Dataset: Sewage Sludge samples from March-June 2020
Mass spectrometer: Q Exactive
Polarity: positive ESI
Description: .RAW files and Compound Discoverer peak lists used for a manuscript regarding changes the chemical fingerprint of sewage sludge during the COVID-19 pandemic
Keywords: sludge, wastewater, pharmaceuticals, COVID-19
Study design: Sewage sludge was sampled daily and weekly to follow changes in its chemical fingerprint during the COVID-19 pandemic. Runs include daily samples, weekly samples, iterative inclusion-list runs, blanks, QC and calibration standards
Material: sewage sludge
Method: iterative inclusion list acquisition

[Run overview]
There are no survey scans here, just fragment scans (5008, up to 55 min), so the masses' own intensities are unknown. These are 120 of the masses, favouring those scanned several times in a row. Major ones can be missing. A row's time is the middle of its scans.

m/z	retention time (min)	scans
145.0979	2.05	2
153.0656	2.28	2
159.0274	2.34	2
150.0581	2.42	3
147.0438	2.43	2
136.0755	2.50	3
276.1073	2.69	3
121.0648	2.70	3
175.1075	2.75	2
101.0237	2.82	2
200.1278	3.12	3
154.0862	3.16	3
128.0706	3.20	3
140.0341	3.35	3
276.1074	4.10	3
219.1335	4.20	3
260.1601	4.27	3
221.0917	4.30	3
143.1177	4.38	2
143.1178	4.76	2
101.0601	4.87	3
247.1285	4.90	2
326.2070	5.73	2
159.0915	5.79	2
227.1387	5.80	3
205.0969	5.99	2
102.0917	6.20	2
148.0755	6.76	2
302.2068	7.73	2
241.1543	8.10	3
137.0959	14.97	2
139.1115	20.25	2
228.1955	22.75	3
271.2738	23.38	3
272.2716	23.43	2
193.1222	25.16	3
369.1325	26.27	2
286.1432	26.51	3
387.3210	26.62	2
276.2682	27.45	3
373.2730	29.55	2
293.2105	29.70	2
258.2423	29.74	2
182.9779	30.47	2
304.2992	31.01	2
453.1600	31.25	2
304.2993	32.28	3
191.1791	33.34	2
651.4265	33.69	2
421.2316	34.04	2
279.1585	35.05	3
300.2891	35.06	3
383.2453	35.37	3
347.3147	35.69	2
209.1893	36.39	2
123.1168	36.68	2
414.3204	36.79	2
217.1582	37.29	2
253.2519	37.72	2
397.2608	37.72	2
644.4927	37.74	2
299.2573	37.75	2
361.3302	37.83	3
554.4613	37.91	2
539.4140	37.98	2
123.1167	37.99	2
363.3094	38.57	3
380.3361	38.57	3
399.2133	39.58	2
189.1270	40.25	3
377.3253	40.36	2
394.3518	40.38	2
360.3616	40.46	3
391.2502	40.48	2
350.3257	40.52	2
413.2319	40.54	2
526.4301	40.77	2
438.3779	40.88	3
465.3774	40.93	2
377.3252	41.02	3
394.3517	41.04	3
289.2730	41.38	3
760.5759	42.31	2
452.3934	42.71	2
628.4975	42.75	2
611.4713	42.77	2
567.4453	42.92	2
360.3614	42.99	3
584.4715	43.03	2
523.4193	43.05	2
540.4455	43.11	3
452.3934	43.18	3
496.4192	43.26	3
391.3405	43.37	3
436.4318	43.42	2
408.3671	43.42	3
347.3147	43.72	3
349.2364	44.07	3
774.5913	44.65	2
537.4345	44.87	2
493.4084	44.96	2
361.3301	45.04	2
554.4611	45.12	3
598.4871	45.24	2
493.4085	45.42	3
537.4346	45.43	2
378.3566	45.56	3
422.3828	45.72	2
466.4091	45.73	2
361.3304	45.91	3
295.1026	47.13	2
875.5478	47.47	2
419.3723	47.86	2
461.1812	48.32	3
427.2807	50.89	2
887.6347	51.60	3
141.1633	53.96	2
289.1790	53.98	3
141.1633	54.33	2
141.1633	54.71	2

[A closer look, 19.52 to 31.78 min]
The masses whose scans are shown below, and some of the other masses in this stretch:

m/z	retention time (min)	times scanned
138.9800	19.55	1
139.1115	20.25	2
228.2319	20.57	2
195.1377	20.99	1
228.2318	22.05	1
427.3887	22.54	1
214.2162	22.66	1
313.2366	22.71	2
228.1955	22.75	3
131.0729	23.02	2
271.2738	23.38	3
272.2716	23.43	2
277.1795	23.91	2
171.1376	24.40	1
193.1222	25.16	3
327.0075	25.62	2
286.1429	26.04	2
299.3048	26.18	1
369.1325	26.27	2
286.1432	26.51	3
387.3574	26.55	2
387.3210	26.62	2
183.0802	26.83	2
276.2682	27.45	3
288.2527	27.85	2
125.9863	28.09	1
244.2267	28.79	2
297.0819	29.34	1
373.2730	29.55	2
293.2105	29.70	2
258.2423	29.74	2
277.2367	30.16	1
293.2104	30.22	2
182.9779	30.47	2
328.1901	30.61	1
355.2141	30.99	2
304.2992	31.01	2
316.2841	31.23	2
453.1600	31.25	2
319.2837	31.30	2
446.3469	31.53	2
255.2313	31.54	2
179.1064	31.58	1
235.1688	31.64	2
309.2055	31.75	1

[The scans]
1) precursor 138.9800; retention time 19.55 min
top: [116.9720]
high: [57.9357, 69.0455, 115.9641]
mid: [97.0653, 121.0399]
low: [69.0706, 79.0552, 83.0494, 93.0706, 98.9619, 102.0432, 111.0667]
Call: Reads as inorganic or metal-containing ion.

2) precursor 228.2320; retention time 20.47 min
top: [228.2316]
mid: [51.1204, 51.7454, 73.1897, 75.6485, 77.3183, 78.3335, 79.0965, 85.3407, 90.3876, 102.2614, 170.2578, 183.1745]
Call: Composition C14H30NO+; not identified further. This scan alone may not settle the call.

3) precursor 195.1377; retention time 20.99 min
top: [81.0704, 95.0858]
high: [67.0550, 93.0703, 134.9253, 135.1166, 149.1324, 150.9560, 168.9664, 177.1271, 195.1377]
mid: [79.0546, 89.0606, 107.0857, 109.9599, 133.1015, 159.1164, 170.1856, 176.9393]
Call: Likely formula C12H18O2 ([M+H]+, ion C12H19O2+).
Fragment ions: 67.0550 C5H7+; 79.0546 C6H7+; 81.0704 C6H9+; 93.0703 C7H9+; 95.0858 C7H11+; 107.0857 C8H11+ loss of C4H8O2; 133.1015 C10H13+ loss of C2H6O2; 135.1166 C10H15+ loss of C2H4O2; 149.1324 C11H17+ loss of CH2O2; 159.1164 C12H15+ loss of 2 H2O; 177.1271 C12H17O+ loss of H2O; 195.1377 C12H19O2+ (precursor)

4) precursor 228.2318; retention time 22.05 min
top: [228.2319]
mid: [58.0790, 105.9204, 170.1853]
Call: Best ion formula, uncertain: C14H30NO+.

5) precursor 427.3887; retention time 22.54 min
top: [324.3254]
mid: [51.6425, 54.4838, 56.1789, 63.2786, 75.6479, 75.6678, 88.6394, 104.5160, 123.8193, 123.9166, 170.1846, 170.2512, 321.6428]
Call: Likely formula C25H50N2O3 ([M+H]+, ion C25H51N2O3+).

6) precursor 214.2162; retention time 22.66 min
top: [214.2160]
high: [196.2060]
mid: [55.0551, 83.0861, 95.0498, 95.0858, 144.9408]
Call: Likely formula C13H27NO ([M+H]+, ion C13H28NO+).
Structure candidates for C13H27NO [M+H]+, most likely first: CCCCCC=CCCCNCCCO, p=0.16; 1-aminotridec-5-en-2-ol, CCCCCCCC=CCCC(O)CN, p=0.05; none of these, p=0.79
Fragment ions: 55.0551 C4H7+; 83.0861 C6H11+; 95.0858 C7H11+; 196.2060 C13H26N+ loss of H2O; 214.2160 C13H28NO+ (precursor)

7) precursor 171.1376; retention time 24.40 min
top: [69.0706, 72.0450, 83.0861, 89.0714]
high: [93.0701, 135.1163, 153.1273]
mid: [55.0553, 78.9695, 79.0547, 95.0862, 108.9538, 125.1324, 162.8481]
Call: Likely formula C10H18O2 ([M+H]+, ion C10H19O2+).
Structure candidates for C10H18O2 [M+H]+, most likely first: 3-hexenyl butyrate, CCC=CCCOC(=O)CCC, p=0.24; delta-Decalactone, CCCCCC1CCCC(=O)O1, p=0.10; Citronellic acid, CC(C)=CCCC(C)CC(=O)O, p=0.06; 3Z-Hexenyl isobutyrate, CCC=CCCOC(=O)C(C)C, p=0.04; none of these, p=0.56
Fragment ions: 55.0553 C4H7+; 69.0706 C5H9+; 79.0547 C6H7+; 83.0861 C6H11+ loss of C4H8O2; 93.0701 C7H9+; 95.0862 C7H11+ loss of C3H8O2; 125.1324 C9H17+ loss of CH2O2; 135.1163 C10H15+ loss of 2 H2O; 153.1273 C10H17O+ loss of H2O

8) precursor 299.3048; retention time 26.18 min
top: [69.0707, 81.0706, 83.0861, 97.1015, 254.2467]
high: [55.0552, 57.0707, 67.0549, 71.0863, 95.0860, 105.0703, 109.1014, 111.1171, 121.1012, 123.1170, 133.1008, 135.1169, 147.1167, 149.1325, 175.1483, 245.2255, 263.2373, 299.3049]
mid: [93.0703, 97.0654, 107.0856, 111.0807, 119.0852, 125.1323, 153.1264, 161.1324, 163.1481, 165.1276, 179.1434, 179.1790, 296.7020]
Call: Best ion formula, uncertain: C18H39N2O+. This scan alone may not settle the call.
Fragment ions: 55.0552 C4H7+; 57.0707 C4H9+; 67.0549 C5H7+; 69.0707 C5H9+; 71.0863 C5H11+; 81.0706 C6H9+; 83.0861 C6H11+; 93.0703 C7H9+; 95.0860 C7H11+; 97.0654 C6H9O+; 97.1015 C7H13+; 105.0703 C8H9+; 107.0856 C8H11+; 109.1014 C8H13+; 111.0807 C7H11O+; 111.1171 C8H15+; 119.0852 C9H11+; 121.1012 C9H13+; 123.1170 C9H15+; 125.1323 C9H17+; 133.1008 C10H13+; 135.1169 C10H15+; 147.1167 C11H15+; 149.1325 C11H17+; 161.1324 C12H17+; 163.1481 C12H19+; 299.3049 C18H39N2O+ (precursor)

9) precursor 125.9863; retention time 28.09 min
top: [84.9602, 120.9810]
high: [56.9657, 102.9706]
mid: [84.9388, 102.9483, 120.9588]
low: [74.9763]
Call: Reads as inorganic or metal-containing ion.

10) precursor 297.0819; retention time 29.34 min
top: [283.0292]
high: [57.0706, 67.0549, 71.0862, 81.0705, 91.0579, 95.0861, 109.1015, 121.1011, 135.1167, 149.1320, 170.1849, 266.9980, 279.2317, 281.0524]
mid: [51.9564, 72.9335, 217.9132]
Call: Reads as metal adduct ion.

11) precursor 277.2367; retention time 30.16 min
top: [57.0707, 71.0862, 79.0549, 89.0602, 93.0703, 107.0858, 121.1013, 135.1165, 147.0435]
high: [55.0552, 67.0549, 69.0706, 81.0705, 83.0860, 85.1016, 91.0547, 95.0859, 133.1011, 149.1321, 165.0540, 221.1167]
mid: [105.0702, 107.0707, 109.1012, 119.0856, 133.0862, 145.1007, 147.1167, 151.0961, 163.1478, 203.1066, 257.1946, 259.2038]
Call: Likely formula C15H32O4 ([M+H]+, ion C15H33O4+).
Fragment ions: 55.0552 C4H7+; 57.0707 C4H9+; 67.0549 C5H7+; 69.0706 C5H9+; 71.0862 C5H11+; 79.0549 C6H7+; 81.0705 C6H9+; 83.0860 C6H11+; 85.1016 C6H13+; 91.0547 C7H7+; 93.0703 C7H9+; 95.0859 C7H11+; 105.0702 C8H9+; 107.0707 C4H11O3+; 107.0858 C8H11+; 109.1012 C8H13+; 119.0856 C9H11+; 121.1013 C9H13+; 133.1011 C10H13+; 135.1165 C10H15+; 147.1167 C11H15+; 149.1321 C11H17+; 151.0961 C6H15O4+; 163.1478 C12H19+

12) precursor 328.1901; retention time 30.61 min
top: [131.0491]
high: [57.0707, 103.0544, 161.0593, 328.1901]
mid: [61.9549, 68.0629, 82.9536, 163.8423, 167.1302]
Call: Composition C20H26NO3+; not identified further. Likely class: Benzodioxoles.
Fragment ions: 57.0707 C4H9+; 103.0544 C8H7+; 131.0491 C9H7O+; 161.0593 C10H9O2+; 328.1901 C20H26NO3+ (precursor)

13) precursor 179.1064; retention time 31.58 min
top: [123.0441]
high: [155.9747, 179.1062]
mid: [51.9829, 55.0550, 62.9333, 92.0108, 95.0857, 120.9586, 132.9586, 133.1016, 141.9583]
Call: Likely formula C11H14O2 ([M+H]+, ion C11H15O2+).
Structure candidates for C11H14O2 [M+H]+, most likely first: Butyl benzoate, CCCCOC(=O)c1ccccc1, p=0.05; Isobutyl benzoate, CC(C)COC(=O)c1ccccc1, p=0.04; 4-(3-methylbut-3-enyl)benzene-1,2-diol, C=C(C)CCc1ccc(O)c(O)c1, p=0.03; CC1(C)CCc2cc(O)ccc2O1, p=0.03; none of these, p=0.85
Fragment ions: 55.0550 C4H7+; 95.0857 C7H11+ loss of C4H4O2; 123.0441 C7H7O2+ loss of C4H8; 133.1016 C10H13+ loss of CH2O2; 179.1062 C11H15O2+ (precursor)

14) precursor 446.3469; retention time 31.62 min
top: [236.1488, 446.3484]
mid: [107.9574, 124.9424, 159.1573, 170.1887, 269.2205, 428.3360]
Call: Best ion formula, uncertain: C24H48NO6+.
Fragment ions: 236.1488 C10H22NO5+; 446.3484 C24H48NO6+ (precursor)

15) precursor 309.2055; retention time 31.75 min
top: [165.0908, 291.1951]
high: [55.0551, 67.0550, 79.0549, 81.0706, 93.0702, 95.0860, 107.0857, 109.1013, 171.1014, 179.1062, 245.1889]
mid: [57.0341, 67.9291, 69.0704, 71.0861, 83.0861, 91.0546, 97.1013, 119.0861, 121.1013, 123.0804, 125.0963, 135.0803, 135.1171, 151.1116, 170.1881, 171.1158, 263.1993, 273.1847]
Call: Likely formula C18H28O4 ([M+H]+, ion C18H29O4+).
Fragment ions: 55.0551 C4H7+; 57.0341 C3H5O+; 67.0550 C5H7+; 69.0704 C5H9+; 71.0861 C5H11+; 79.0549 C6H7+; 81.0706 C6H9+; 83.0861 C6H11+; 91.0546 C7H7+; 93.0702 C7H9+; 95.0860 C7H11+; 97.1013 C7H13+; 107.0857 C8H11+; 109.1013 C8H13+; 119.0861 C9H11+; 121.1013 C9H13+; 123.0804 C8H11O+; 125.0963 C8H13O+; 135.0803 C9H11O+; 135.1171 C10H15+; 151.1116 C10H15O+; 165.0908 C10H13O2+; 171.1014 C9H15O3+; 179.1062 C11H15O2+; 273.1847 C18H25O2+ loss of 2 H2O

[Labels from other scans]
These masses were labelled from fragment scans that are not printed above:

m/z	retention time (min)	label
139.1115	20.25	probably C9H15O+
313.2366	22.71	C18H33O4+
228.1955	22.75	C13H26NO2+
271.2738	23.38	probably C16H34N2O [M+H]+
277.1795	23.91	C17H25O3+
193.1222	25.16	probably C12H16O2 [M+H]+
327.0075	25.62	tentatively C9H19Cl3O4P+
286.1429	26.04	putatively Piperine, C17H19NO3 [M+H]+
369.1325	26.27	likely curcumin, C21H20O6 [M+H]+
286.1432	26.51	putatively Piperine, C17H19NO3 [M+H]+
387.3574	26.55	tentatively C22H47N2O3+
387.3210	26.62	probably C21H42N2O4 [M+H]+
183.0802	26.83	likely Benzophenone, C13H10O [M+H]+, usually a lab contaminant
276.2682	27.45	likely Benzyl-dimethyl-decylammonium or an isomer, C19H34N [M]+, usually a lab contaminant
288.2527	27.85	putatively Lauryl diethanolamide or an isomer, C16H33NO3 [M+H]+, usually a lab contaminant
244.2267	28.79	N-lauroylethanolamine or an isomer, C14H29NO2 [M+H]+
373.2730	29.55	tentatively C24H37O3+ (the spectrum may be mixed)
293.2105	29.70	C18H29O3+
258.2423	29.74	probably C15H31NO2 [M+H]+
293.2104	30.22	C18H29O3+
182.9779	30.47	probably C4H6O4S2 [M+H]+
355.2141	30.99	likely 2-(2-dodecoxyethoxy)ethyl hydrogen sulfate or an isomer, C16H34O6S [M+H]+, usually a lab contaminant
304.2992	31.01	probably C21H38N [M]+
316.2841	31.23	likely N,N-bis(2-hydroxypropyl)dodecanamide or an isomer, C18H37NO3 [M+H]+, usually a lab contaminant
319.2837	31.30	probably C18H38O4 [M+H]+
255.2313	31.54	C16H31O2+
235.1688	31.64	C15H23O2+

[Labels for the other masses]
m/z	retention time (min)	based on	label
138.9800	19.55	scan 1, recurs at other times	probably an inorganic or metal-containing ion (perhaps background, or a peak's tail)
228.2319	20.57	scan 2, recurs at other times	probably C14H30NO+ (perhaps background, or a peak's tail)
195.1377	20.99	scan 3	probably C12H18O2 [M+H]+
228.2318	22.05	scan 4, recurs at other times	tentatively C14H30NO+ (perhaps background, or a peak's tail)
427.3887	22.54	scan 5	probably C25H50N2O3 [M+H]+
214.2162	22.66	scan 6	probably C13H27NO [M+H]+
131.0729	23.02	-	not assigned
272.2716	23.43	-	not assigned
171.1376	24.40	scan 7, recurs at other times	probably C10H18O2 [M+H]+ (perhaps background, or a peak's tail)
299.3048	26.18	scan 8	tentatively C18H39N2O+
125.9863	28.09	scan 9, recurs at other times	probably an inorganic or metal-containing ion (perhaps background, or a peak's tail)
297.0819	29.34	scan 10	probably a metal adduct ion
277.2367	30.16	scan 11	probably C15H32O4 [M+H]+
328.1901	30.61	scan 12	C20H26NO3+
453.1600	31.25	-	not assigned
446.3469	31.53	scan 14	tentatively C24H48NO6+
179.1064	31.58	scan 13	probably C11H14O2 [M+H]+
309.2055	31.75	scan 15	probably C18H28O4 [M+H]+